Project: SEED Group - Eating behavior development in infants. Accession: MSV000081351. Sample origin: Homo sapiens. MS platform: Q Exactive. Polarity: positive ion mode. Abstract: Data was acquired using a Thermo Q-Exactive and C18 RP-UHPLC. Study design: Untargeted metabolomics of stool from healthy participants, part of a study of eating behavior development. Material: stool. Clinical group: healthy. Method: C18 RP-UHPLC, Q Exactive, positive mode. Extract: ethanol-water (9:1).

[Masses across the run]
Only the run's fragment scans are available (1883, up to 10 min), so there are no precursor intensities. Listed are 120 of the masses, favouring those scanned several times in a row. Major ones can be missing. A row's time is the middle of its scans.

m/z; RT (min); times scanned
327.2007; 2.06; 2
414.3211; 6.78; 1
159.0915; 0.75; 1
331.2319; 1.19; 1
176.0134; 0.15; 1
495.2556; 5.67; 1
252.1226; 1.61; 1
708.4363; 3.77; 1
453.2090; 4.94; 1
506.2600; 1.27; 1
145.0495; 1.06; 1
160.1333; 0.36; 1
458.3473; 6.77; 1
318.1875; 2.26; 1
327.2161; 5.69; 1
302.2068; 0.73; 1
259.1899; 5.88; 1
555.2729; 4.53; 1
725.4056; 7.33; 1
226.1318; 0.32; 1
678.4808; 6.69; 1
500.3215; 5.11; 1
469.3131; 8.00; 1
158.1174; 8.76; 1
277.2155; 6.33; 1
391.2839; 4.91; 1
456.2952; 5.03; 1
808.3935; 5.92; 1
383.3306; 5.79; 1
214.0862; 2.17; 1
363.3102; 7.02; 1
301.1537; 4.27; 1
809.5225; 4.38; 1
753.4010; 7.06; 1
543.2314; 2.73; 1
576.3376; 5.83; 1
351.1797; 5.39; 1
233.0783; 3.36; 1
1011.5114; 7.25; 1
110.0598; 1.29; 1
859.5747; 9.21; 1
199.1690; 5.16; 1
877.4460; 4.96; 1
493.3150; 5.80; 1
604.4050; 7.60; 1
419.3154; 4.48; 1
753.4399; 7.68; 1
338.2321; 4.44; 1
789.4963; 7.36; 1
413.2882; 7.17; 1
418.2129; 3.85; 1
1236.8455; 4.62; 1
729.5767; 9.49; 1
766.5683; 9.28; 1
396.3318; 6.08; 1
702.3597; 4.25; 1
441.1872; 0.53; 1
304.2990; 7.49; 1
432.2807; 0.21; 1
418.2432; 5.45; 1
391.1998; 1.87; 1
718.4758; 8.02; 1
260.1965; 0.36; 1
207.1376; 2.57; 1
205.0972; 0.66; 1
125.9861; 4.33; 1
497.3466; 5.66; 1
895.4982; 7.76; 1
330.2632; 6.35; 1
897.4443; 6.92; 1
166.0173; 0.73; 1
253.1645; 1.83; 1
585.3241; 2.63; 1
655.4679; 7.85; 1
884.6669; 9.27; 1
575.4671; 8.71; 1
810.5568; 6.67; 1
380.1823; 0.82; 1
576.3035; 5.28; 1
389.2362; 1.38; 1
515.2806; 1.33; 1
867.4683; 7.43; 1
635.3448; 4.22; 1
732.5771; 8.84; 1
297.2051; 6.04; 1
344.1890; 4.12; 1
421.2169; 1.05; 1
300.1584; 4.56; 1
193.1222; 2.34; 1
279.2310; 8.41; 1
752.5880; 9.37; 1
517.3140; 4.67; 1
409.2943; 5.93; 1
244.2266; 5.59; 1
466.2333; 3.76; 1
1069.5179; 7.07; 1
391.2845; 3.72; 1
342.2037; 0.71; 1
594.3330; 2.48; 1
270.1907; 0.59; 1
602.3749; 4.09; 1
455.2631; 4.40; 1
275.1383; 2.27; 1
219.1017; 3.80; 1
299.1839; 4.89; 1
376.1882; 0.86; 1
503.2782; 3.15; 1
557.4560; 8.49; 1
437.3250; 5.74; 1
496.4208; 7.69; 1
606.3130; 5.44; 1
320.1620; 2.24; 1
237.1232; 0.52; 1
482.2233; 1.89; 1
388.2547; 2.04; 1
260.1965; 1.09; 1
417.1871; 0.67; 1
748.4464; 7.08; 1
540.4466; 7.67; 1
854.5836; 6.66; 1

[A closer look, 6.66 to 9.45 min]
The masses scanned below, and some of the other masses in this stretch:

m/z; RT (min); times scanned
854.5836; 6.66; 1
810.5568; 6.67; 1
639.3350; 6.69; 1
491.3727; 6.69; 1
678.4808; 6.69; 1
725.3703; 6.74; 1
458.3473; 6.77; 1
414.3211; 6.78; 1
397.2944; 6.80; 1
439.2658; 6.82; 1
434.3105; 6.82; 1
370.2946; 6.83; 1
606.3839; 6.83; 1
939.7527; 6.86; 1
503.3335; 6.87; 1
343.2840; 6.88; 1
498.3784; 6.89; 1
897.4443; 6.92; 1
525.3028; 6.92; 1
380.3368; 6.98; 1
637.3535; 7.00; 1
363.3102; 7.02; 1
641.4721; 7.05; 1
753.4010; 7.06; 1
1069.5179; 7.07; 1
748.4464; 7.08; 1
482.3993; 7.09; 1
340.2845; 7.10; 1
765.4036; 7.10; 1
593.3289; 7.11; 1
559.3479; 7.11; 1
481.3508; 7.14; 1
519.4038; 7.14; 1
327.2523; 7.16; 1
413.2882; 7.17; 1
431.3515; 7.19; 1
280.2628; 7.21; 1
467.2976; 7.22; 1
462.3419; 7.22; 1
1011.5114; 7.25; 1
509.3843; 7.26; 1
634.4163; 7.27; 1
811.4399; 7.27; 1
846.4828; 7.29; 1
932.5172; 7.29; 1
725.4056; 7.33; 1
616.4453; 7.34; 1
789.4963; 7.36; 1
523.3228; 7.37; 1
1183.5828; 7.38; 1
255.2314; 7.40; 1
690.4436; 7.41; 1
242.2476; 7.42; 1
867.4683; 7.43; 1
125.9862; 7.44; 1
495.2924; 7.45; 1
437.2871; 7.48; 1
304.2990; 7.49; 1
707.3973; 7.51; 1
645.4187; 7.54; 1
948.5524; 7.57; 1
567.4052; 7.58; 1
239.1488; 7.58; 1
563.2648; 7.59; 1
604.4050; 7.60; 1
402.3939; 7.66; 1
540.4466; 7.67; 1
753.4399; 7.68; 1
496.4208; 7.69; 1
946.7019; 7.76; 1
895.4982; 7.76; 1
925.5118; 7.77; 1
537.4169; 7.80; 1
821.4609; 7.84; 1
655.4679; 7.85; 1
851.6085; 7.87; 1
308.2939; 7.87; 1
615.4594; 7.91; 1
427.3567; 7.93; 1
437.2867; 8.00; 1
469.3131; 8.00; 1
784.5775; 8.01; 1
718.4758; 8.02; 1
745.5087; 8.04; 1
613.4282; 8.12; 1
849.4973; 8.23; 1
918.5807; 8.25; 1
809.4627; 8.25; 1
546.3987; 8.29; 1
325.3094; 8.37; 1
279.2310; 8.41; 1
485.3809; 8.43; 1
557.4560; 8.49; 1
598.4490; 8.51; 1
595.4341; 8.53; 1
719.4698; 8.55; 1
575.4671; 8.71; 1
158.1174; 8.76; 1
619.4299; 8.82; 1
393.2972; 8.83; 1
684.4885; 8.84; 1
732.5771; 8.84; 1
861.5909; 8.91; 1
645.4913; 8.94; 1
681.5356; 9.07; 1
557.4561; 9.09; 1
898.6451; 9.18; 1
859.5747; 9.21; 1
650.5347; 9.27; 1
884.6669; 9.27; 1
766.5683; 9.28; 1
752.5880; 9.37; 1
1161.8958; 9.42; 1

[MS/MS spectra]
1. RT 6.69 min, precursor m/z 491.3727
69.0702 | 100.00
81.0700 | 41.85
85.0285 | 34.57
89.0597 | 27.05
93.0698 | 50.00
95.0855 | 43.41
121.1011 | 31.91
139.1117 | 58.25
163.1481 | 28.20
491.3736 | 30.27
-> Ion formula C30H51O5+; adduct and structure open. Confidence 1.00.
Assigned peaks: 69.0702: C5H9+; 81.0700: C6H9+; 85.0285: C4H5O2+; 93.0698: C7H9+; 95.0855: C7H11+; 139.1117: C9H15O+; 163.1481: C12H19+; 491.3736: precursor

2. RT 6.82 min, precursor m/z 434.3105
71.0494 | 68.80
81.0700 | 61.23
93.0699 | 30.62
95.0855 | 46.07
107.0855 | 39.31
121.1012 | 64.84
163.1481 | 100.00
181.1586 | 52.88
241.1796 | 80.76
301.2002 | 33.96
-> Ion C22H44NO7+, likely [M+NH4]+ of C22H40O7; structure open. Confidence 0.98.
Assigned peaks: 71.0494: C4H7O+; 81.0700: C6H9+; 93.0699: C7H9+; 95.0855: C7H11+; 107.0855: C8H11+; 163.1481: C12H19+; 181.1586: C12H21O+; 241.1796: C14H25O3+ (C8H19NO4 lost); 301.2002: C16H29O5+ (C6H15NO2 lost)

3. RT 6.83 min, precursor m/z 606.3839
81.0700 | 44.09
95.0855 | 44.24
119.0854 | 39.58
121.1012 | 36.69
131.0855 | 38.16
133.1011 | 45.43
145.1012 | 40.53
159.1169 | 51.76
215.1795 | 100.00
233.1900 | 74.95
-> By mass alone: 159.1169 C12H15+, 145.1012 C11H13+, 133.1011 C10H13+, 131.0855 C10H11+, 119.0854 C9H11+, 95.0855 C7H11+, 81.0700 C6H9+. Candidate ion formulas, none certain: C30H56NO11+, score 0.43. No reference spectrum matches.

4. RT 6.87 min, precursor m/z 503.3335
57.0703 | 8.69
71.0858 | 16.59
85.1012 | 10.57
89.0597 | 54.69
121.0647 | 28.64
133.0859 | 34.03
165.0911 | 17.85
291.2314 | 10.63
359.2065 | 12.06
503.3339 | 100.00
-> Formula only (level 4): C30H46O6, [M+H]+.
Assigned peaks: 57.0703: C4H9+; 71.0858: C5H11+; 85.1012: C6H13+; 121.0647: C8H9O+; 165.0911: C10H13O2+; 291.2314: C19H31O2+; 503.3339: precursor

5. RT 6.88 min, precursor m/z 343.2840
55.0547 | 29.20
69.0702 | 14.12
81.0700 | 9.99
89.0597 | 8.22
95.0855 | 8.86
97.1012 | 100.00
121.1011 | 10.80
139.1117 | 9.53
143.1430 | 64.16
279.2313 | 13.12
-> Ion C20H39O4+, likely [M+H]+ of C20H38O4; structure open. Confidence 0.95. Class: Fatty Acyls.
Assigned peaks: 55.0547: C4H7+; 69.0702: C5H9+; 81.0700: C6H9+; 95.0855: C7H11+; 97.1012: C7H13+; 139.1117: C9H15O+; 143.1430: C9H19O+; 279.2313: C18H31O2+

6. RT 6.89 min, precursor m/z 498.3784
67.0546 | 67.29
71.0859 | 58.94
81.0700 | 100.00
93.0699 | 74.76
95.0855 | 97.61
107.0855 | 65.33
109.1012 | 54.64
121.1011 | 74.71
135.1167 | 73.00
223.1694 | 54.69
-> Ion C28H52NO6+, likely [M+NH4]+ of C28H48O6; structure open. Confidence 0.87.
Assigned peaks: 67.0546: C5H7+; 71.0859: C5H11+; 81.0700: C6H9+; 93.0699: C7H9+; 95.0855: C7H11+; 107.0855: C8H11+; 109.1012: C8H13+; 135.1167: C10H15+; 223.1694: C14H23O2+

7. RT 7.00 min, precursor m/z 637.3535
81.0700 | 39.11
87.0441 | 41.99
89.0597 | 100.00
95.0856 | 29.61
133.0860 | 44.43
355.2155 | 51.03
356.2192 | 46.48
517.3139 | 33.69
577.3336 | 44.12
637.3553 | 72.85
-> Precursor loses C2H4O2 to 577.3336. By mass alone: 95.0856 C7H11+, 89.0597 C4H9O2+, 87.0441 C4H7O2+, 81.0700 C6H9+. Formula: undetermined. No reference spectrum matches.

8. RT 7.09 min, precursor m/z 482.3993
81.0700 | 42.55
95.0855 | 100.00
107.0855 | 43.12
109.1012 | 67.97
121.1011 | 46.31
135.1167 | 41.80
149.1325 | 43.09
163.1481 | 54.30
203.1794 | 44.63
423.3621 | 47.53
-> Ion formula C32H52NO2+; adduct and structure open. Another ion of the same compound would help confirm this. Confidence 0.91.
Assigned peaks: 81.0700: C6H9+; 95.0855: C7H11+; 107.0855: C8H11+; 109.1012: C8H13+; 135.1167: C10H15+; 149.1325: C11H17+; 163.1481: C12H19+; 203.1794: C15H23+; 423.3621: C30H47O+ (C2H5NO lost)

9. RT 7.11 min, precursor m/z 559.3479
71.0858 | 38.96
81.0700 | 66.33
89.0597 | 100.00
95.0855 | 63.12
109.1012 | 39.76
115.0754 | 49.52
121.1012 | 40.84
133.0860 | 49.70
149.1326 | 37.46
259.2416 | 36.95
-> Best ion formula, uncertain: C29H51O10+. Another ion of the same compound would help confirm this. Confidence 0.69.
Assigned peaks: 71.0858: C5H11+; 81.0700: C6H9+; 89.0597: C4H9O2+; 95.0855: C7H11+; 109.1012: C8H13+; 115.0754: C6H11O2+; 133.0860: C6H13O3+; 149.1326: C11H17+; 259.2416: C19H31+

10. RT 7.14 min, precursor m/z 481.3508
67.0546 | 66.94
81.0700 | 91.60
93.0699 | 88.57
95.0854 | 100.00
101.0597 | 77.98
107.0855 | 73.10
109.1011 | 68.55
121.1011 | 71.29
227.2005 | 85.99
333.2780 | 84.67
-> Ion C28H49O6+, likely [M+H]+ of C28H48O6; structure open. Confidence 0.71.
Structure candidates for C28H48O6 [M+H]+, most likely first: 6% Brassinolide, CC(C)C(C)C(O)C(O)C(C)C1CCC2C3COC(=O)C4CC(O)C(O)CC4(C)C3CCC12C; 4% CC1C=C(CCCCCCCCCCCCC(O)C2CCC(C3CCC(C(C)O)O3)O2)C(=O)O1; 90% something else
Assigned peaks: 67.0546: C5H7+; 81.0700: C6H9+; 93.0699: C7H9+; 95.0854: C7H11+; 101.0597: C5H9O2+; 107.0855: C8H11+; 109.1011: C8H13+; 227.2005: C14H27O2+; 333.2780: C22H37O2+ (C6H12O4 lost)

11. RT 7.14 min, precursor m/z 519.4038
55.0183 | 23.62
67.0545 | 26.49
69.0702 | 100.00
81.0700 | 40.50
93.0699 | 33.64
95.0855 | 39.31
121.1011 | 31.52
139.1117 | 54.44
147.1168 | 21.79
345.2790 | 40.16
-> Ion C32H55O5+, likely [M+H]+ of C32H54O5; structure open. Confidence 0.74.
Assigned peaks: 55.0183: C3H3O+; 67.0545: C5H7+; 69.0702: C5H9+; 81.0700: C6H9+; 93.0699: C7H9+; 95.0855: C7H11+; 139.1117: C9H15O+; 147.1168: C11H15+; 345.2790: C23H37O2+ (C9H18O3 lost)

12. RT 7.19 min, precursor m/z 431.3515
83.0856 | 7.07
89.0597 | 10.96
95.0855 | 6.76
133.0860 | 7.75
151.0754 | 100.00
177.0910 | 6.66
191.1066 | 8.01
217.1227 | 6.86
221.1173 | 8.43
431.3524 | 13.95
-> Ion formula C28H47O3+; adduct and structure open. Confidence 1.00. Class: Prenol lipids.
Assigned peaks: 83.0856: C6H11+; 95.0855: C7H11+; 151.0754: C9H11O2+; 177.0910: C11H13O2+; 191.1066: C12H15O2+; 217.1227: C14H17O2+; 221.1173: C13H17O3+; 431.3524: precursor

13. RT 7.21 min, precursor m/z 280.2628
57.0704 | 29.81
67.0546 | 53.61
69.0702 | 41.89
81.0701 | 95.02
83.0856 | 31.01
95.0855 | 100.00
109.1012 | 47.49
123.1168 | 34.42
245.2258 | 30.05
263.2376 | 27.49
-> Ion formula C18H34NO+; adduct and structure open. Confidence 1.00. Class: Fatty Acyls.
Assigned peaks: 57.0704: C4H9+; 67.0546: C5H7+; 69.0702: C5H9+; 81.0701: C6H9+ (C12H25NO lost); 83.0856: C6H11+ (C12H23NO lost); 95.0855: C7H11+ (C11H23NO lost); 109.1012: C8H13+ (C10H21NO lost); 123.1168: C9H15+ (C9H19NO lost); 245.2258: C18H29+ (H2O + NH3 lost); 263.2376: C18H31O+ (NH3 lost)

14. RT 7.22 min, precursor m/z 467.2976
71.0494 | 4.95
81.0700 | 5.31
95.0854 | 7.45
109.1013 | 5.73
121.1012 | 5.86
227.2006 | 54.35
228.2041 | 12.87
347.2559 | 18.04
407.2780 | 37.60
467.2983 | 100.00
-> Ion C24H44NaO7+, likely [M+Na]+ of C24H44O7; structure open. Confidence 0.96.
Assigned peaks: 71.0494: C4H7O+; 81.0700: C6H9+; 95.0854: C7H11+; 109.1013: C8H13+; 227.2006: C14H27O2+; 347.2559: C20H36NaO3+ (C4H8O4 lost); 467.2983: precursor

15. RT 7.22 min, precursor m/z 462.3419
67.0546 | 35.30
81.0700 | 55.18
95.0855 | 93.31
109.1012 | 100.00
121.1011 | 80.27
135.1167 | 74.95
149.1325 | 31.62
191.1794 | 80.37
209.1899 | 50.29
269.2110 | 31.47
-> Elutes with scan 14, and the two masses fit one molecule, C24H44O7, as [M+Na]+ there and [M+NH4]+ here. That would make the ion C24H48NO7+.
Assigned peaks: 67.0546: C5H7+; 81.0700: C6H9+; 95.0855: C7H11+; 109.1012: C8H13+; 135.1167: C10H15+; 149.1325: C11H17+; 191.1794: C14H23+; 209.1899: C14H25O+; 269.2110: C16H29O3+ (C8H19NO4 lost)

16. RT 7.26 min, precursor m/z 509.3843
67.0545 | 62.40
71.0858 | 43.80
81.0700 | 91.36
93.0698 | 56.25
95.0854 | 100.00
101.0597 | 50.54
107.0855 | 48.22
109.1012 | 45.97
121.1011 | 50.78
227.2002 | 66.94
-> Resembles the [M+H]+ spectrum of Protopanaxatriol (CC(C)=CCCC(C)(O)C1CCC2(C)C1C(O)CC1C3(C)CCC(O)C(C)(C)C3C(O)CC12C, m/z 477.3938); the precursor differs by +O2. Ion C30H53O6+, neutral C30H52O6. The scaffold is a hypothesis.
Assigned peaks: 67.0545: C5H7+; 81.0700: C6H9+; 93.0698: C7H9+; 95.0854: C7H11+; 101.0597: C5H9O2+; 107.0855: C8H11+; 109.1012: C8H13+

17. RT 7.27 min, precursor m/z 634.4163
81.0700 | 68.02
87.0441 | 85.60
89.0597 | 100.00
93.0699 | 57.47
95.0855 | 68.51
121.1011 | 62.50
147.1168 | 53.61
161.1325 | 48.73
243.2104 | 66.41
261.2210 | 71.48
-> Best ion formula, uncertain: C30H61NNaO11+. Another ion of the same compound would help confirm this. Confidence 0.54.
Assigned peaks: 81.0700: C6H9+; 87.0441: C4H7O2+; 89.0597: C4H9O2+; 93.0699: C7H9+; 95.0855: C7H11+; 147.1168: C11H15+; 161.1325: C12H17+; 243.2104: C18H27+; 261.2210: C18H29O+

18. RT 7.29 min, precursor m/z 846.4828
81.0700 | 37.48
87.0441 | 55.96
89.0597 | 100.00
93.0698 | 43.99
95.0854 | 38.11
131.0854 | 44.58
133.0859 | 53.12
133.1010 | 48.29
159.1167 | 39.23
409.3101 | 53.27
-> By mass alone: 159.1167 C12H15+, 133.1010 C10H13+, 131.0854 C10H11+, 95.0854 C7H11+, 93.0698 C7H9+, 89.0597 C4H9O2+, 87.0441 C4H7O2+, 81.0700 C6H9+. Formula: undetermined. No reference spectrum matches.

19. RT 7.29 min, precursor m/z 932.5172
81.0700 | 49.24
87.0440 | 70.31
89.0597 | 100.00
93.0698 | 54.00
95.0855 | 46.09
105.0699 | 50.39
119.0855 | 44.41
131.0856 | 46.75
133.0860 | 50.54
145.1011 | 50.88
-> By mass alone: 145.1011 C11H13+, 131.0856 C10H11+, 119.0855 C9H11+, 105.0699 C8H9+, 95.0855 C7H11+, 93.0698 C7H9+, 89.0597 C4H9O2+, 87.0440 C4H7O2+, 81.0700 C6H9+. Formula: undetermined. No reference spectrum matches.

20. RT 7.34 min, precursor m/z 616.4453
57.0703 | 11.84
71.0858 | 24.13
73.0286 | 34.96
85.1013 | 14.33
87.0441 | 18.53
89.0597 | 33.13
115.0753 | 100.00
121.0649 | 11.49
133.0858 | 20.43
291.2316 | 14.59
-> By mass alone: 89.0597 C4H9O2+, 87.0441 C4H7O2+, 85.1013 C6H13+, 73.0286 C3H5O2+, 71.0858 C5H11+, 57.0703 C4H9+. Formula: undetermined. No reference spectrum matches.

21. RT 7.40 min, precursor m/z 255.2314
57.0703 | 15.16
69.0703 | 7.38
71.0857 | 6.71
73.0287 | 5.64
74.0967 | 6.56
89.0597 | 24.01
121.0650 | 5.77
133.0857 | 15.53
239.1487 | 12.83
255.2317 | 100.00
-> Ion formula C16H31O2+; adduct and structure open. Confidence 1.00.
Assigned peaks: 57.0703: C4H9+ (C12H22O2 lost); 69.0703: C5H9+ (C11H22O2 lost); 71.0857: C5H11+ (C11H20O2 lost); 73.0287: C3H5O2+ (C13H26 lost); 255.2317: precursor

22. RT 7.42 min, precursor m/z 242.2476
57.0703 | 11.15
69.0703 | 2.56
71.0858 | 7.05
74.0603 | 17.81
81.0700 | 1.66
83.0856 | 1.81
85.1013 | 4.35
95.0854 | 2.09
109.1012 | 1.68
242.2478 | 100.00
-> Ion C15H32NO+, likely [M+H]+ of C15H31NO; structure open. Confidence 0.90.
Assigned peaks: 57.0703: C4H9+ (C11H23NO lost); 69.0703: C5H9+ (C10H23NO lost); 71.0858: C5H11+ (C10H21NO lost); 74.0603: C3H8NO+ (C12H24 lost); 81.0700: C6H9+; 83.0856: C6H11+ (C9H21NO lost); 85.1013: C6H13+ (C9H19NO lost); 95.0854: C7H11+; 109.1012: C8H13+; 242.2478: precursor

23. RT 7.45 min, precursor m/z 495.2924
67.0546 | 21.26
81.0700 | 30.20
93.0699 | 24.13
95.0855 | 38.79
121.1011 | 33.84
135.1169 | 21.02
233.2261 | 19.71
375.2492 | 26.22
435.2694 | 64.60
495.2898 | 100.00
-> Ion C25H44NaO8+, likely [M+Na]+ of C25H44O8; structure open. Confidence 0.96. Class: Carboxylic acids and derivatives.
Assigned peaks: 67.0546: C5H7+; 81.0700: C6H9+; 93.0699: C7H9+; 95.0855: C7H11+; 135.1169: C10H15+; 233.2261: C17H29+; 375.2492: C21H36NaO4+ (C4H8O4 lost); 435.2694: C23H40NaO6+ (C2H4O2 lost); 495.2898: precursor

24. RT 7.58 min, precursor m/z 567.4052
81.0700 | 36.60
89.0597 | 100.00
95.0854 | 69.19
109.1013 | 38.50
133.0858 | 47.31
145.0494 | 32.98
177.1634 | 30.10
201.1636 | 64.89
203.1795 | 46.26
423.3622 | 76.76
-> Ion formula C36H55O5+; adduct and structure open. Confidence 0.97. Class: Prenol lipids.
Assigned peaks: 81.0700: C6H9+; 95.0854: C7H11+; 109.1013: C8H13+; 145.0494: C6H9O4+; 177.1634: C13H21+; 201.1636: C15H21+; 203.1795: C15H23+; 423.3622: C30H47O+ (C6H8O4 lost)

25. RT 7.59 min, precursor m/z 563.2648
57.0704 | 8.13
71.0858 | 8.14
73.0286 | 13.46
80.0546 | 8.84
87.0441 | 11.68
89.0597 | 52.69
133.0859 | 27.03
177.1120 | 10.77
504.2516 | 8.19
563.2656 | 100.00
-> By mass alone: 89.0597 C4H9O2+, 87.0441 C4H7O2+, 73.0286 C3H5O2+, 71.0858 C5H11+, 57.0704 C4H9+. Candidate ion formulas, none certain: C33H39O8+, score 0.18. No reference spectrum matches.

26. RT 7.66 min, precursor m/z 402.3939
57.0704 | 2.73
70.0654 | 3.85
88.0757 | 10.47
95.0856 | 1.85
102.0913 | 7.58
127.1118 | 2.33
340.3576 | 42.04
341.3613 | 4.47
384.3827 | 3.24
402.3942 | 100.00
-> [M+H]+ of C24H51NO3; a weak lead is 2-[2-(2-hydroxyethoxy)ethyl-octadecylamino]ethanol, CCCCCCCCCCCCCCCCCCN(CCO)CCOCCO or something close to it. Confidence 0.62. Class: Organonitrogen compounds.
Assigned peaks: 57.0704: C4H9+; 70.0654: C4H8N+; 88.0757: C4H10NO+; 95.0856: C7H11+; 102.0913: C5H12NO+; 127.1118: C8H15O+; 340.3576: C22H46NO+ (C2H6O2 lost); 384.3827: C24H50NO2+ (H2O lost); 402.3942: precursor

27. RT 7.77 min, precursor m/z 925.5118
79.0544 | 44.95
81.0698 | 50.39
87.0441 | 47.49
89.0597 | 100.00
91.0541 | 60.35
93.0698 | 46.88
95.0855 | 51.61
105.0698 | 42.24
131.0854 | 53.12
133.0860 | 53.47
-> By mass alone: 131.0854 C10H11+, 105.0698 C8H9+, 95.0855 C7H11+, 93.0698 C7H9+, 91.0541 C7H7+, 89.0597 C4H9O2+, 87.0441 C4H7O2+, 81.0698 C6H9+, 79.0544 C6H7+. Formula: undetermined. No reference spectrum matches.

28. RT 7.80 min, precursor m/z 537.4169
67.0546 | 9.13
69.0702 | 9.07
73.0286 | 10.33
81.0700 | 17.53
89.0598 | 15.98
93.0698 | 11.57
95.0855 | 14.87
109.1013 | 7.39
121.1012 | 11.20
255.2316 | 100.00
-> By mass alone: 109.1013 C8H13+, 95.0855 C7H11+, 93.0698 C7H9+, 89.0598 C4H9O2+, 81.0700 C6H9+, 73.0286 C3H5O2+, 69.0702 C5H9+, 67.0546 C5H7+. Candidate ion formulas, none certain: C32H57O6+, score 0.33. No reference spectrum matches.

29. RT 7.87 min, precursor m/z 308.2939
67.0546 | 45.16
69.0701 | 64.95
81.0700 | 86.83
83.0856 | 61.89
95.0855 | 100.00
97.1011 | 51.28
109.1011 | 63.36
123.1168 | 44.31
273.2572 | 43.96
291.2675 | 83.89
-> Ion C20H38NO+, likely [M+H]+ of C20H37NO; structure open. Confidence 0.86.
Assigned peaks: 67.0546: C5H7+; 69.0701: C5H9+; 81.0700: C6H9+; 83.0856: C6H11+; 95.0855: C7H11+; 97.1011: C7H13+; 109.1011: C8H13+ (C12H25NO lost); 123.1168: C9H15+ (C11H23NO lost); 273.2572: C20H33+ (H2O + NH3 lost); 291.2675: C20H35O+ (NH3 lost)

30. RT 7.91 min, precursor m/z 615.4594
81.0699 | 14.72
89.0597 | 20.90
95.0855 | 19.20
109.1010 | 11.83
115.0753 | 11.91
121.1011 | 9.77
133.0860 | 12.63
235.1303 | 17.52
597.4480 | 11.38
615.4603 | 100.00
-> Ion C36H64NaO6+, likely [M+Na]+ of C36H64O6; structure open. Confidence 0.84.
Assigned peaks: 81.0699: C6H9+; 95.0855: C7H11+; 109.1010: C8H13+; 115.0753: C6H11O2+; 235.1303: C12H20NaO3+; 597.4480: C36H62NaO5+ (H2O lost); 615.4603: precursor

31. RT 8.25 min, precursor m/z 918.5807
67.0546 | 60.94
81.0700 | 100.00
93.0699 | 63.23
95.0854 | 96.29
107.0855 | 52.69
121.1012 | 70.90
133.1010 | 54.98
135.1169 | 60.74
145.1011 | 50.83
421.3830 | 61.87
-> By mass alone: 145.1011 C11H13+, 135.1169 C10H15+, 133.1010 C10H13+, 107.0855 C8H11+, 95.0854 C7H11+, 93.0699 C7H9+, 81.0700 C6H9+, 67.0546 C5H7+. Formula: undetermined. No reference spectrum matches.

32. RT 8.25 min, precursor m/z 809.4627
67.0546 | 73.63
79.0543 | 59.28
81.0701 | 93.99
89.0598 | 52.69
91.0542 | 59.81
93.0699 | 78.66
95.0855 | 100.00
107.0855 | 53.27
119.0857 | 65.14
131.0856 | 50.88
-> Formula C43H68O14, ion [M+H]+. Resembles Gymnemic acid II (CCC(C)C(=O)OC1C(O)C2(COC(C)=O)C(O)CC3(C)C(=CCC4C5(C)CCC(OC6OC(C(=O)O)C(O)C(O)C6O)C(C)(CO)C5CCC43C)C2CC1(C)C) but not peak for peak; possibly an isomer. Class: Lipids and lipid-like molecules / Prenol lipids.
Assigned peaks: 79.0543: C6H7+; 81.0701: C6H9+; 91.0542: C7H7+; 93.0699: C7H9+; 95.0855: C7H11+; 107.0855: C8H11+; 119.0857: C9H11+; 131.0856: C10H11+

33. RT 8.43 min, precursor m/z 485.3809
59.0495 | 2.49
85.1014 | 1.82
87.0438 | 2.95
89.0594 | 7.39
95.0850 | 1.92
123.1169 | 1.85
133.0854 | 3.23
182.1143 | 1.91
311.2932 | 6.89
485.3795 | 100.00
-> Ion C26H54NaO6+, likely [M+Na]+ of C26H54O6; structure open. Confidence 0.87. Class: Organooxygen compounds. Another ion of the same compound would help confirm this.
Assigned peaks: 59.0495: C3H7O+; 85.1014: C6H13+; 87.0438: C4H7O2+; 95.0850: C7H11+; 123.1169: C9H15+; 311.2932: C20H39O2+; 485.3795: precursor

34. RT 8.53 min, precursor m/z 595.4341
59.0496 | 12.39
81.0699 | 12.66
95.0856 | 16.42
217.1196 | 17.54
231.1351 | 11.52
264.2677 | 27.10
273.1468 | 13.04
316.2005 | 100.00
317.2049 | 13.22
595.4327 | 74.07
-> By mass alone: 95.0856 C7H11+, 81.0699 C6H9+, 59.0496 C3H7O+. Formula: undetermined. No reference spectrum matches.

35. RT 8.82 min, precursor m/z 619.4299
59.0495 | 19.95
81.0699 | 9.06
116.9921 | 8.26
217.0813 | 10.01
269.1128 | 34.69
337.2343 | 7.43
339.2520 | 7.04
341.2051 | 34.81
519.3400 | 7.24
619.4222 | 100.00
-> By mass alone: 81.0699 C6H9+, 59.0495 C3H7O+. Candidate ion formulas, none certain: C35H59N2O7+, score 0.27. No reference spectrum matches.

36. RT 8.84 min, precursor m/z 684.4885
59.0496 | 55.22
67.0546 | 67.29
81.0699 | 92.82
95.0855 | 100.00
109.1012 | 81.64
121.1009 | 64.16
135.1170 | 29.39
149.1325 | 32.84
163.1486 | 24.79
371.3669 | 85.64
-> By mass alone: 163.1486 C12H19+, 149.1325 C11H17+, 135.1170 C10H15+, 109.1012 C8H13+, 95.0855 C7H11+, 81.0699 C6H9+, 67.0546 C5H7+, 59.0496 C3H7O+. Candidate ion formulas, none certain: C34H70NO12+, score 0.27. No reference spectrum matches.

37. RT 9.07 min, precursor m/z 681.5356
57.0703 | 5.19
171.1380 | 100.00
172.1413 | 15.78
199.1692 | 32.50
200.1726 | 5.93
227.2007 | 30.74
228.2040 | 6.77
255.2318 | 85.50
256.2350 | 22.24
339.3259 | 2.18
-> By mass alone: 57.0703 C4H9+. Candidate ion formulas, none certain: C46H69N2O2+, score 0.10. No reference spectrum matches.

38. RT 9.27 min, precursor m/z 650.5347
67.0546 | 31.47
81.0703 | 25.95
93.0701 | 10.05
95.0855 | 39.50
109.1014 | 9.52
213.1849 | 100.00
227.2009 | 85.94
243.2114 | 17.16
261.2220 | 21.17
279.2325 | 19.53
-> Best ion formula, uncertain: C39H72NO6+. Confidence 0.59.
Assigned peaks: 67.0546: C5H7+; 81.0703: C6H9+; 93.0701: C7H9+; 95.0855: C7H11+; 109.1014: C8H13+; 213.1849: C13H25O2+; 227.2009: C14H27O2+; 243.2114: C18H27+; 261.2220: C18H29O+; 279.2325: C18H31O2+

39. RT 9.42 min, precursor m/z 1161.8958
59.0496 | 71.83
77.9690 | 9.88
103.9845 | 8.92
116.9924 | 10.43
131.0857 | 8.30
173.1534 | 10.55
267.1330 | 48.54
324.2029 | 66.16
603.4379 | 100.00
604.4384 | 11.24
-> By mass alone: 131.0857 C10H11+, 59.0496 C3H7O+. Formula: undetermined. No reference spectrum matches.

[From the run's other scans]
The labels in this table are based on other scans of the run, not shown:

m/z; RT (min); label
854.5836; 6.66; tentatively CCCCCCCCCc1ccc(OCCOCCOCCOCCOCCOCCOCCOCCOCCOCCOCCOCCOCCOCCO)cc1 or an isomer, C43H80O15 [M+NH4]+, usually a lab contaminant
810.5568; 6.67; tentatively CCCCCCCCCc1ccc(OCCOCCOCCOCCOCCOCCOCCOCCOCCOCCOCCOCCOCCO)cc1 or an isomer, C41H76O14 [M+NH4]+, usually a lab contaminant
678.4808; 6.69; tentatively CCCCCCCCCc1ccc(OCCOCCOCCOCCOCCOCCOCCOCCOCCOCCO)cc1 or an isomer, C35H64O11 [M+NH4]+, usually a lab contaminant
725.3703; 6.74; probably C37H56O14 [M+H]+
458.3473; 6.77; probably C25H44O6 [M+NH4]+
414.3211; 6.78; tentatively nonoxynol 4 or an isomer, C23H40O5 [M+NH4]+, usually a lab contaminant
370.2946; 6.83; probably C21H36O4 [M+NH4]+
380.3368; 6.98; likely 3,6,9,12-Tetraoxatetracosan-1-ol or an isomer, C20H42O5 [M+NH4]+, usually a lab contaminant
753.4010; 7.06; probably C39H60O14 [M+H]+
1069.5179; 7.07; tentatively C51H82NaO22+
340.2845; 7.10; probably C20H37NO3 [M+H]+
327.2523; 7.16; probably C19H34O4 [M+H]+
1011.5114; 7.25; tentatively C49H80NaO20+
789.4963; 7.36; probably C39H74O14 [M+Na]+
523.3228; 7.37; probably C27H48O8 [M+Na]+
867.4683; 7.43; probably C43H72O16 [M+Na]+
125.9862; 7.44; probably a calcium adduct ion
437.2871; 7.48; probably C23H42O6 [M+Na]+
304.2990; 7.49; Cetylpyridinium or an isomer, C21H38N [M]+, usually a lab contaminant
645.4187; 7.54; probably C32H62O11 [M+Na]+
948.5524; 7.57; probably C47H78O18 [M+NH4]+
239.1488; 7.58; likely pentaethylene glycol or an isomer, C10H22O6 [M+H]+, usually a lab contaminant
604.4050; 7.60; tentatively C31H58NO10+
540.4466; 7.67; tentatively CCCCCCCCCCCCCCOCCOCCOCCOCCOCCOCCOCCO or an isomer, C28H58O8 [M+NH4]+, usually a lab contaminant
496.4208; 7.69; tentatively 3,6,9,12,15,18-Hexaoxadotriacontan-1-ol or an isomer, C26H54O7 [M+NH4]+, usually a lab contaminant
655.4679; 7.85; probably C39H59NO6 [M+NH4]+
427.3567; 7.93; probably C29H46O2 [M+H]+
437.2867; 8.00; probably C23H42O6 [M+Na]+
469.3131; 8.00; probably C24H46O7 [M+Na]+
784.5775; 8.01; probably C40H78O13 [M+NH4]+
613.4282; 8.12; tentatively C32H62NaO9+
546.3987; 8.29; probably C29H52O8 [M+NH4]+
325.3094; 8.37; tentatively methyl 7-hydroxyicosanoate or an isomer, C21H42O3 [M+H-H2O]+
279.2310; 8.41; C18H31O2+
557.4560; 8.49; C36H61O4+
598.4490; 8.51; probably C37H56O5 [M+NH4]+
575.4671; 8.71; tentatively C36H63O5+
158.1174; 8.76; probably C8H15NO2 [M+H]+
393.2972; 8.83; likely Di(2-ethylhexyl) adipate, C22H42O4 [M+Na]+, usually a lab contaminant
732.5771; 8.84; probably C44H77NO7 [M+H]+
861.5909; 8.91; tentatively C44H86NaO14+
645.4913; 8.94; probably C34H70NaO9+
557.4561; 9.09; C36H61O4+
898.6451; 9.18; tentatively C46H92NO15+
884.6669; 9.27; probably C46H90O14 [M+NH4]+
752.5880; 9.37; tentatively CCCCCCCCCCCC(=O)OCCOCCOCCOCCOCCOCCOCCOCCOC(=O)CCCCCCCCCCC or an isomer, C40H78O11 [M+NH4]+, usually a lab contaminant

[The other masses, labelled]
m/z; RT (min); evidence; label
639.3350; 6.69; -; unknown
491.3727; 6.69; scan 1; C30H51O5+
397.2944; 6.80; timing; probably [M+H]+ of the molecule that gives 414.3211 (tentatively nonoxynol 4 or an isomer), usually a lab contaminant
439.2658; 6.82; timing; probably [M+Na]+ of the molecule that gives 434.3105 (C22H40O7)
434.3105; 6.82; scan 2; probably C22H40O7 [M+NH4]+
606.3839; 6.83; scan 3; unknown
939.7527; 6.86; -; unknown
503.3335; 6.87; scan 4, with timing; probably C30H46O6 [M+H]+, though it may just be [M+Na]+ of the molecule that gives 498.3784 (C28H48O6)
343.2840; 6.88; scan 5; probably C20H38O4 [M+H]+
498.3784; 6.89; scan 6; probably C28H48O6 [M+NH4]+
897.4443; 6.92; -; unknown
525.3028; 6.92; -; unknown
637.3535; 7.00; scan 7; unknown
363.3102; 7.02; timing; probably [M+H]+ of the molecule that gives 380.3368 (likely 3,6,9,12-Tetraoxatetracosan-1-ol or an isomer), usually a lab contaminant
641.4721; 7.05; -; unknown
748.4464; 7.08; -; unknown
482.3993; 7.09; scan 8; probably C32H52NO2+
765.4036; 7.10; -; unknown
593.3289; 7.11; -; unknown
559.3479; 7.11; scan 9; tentatively C29H51O10+
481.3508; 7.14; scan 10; probably C28H48O6 [M+H]+
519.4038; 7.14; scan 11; probably C32H54O5 [M+H]+
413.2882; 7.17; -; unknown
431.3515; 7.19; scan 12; C28H47O3+
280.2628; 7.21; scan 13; C18H34NO+
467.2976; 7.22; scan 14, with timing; probably [M+Na]+ of the molecule that gives 462.3419 (C24H44O7)
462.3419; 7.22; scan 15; probably C24H44O7 [M+NH4]+
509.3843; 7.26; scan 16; probably C30H52O6 [M+H]+
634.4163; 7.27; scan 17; tentatively C30H61NNaO11+
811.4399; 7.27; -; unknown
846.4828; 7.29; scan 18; unknown
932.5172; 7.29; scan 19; unknown
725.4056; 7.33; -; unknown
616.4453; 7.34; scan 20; unknown
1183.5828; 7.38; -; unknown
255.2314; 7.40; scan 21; C16H31O2+
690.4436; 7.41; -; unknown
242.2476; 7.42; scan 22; probably C15H31NO [M+H]+
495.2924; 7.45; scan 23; probably C25H44O8 [M+Na]+
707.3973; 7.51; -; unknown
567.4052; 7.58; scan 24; C36H55O5+
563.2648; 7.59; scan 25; unknown
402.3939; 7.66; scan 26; tentatively 2-[2-(2-hydroxyethoxy)ethyl-octadecylamino]ethanol or an isomer, C24H51NO3 [M+H]+, usually a lab contaminant
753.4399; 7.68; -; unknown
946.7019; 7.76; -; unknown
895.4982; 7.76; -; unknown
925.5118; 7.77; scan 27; unknown
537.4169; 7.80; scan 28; unknown
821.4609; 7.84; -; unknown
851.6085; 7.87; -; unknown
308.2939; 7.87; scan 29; probably C20H37NO [M+H]+
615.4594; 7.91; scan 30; probably C36H64O6 [M+Na]+
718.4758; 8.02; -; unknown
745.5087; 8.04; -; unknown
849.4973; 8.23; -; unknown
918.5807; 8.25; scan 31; unknown
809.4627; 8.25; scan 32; tentatively Gymnemic acid II or an isomer, C43H68O14 [M+H]+
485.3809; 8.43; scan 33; probably C26H54O6 [M+Na]+
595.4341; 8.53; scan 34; unknown
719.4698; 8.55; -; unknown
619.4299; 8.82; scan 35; unknown
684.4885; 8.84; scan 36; unknown
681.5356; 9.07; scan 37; unknown
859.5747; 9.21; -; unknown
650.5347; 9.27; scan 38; tentatively C39H72NO6+
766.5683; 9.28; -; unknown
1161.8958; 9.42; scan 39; unknown

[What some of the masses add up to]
- At 6.78 min, 2 masses probably come from one molecule, tentatively nonoxynol 4 or an isomer (C23H40O5), usually a lab contaminant: 414.3211 [M+NH4]+ and 397.2944 [M+H]+.
- At 6.82 min, 2 masses probably come from one molecule, C22H40O7: 434.3105 [M+NH4]+ and 439.2658 [M+Na]+.
- At 6.98 min, 2 masses probably come from one molecule, likely 3,6,9,12-Tetraoxatetracosan-1-ol or an isomer (C20H42O5), usually a lab contaminant: 380.3368 [M+NH4]+ and 363.3102 [M+H]+.
- At 7.22 min, 2 masses probably come from one molecule, C24H44O7: 462.3419 [M+NH4]+ and 467.2976 [M+Na]+.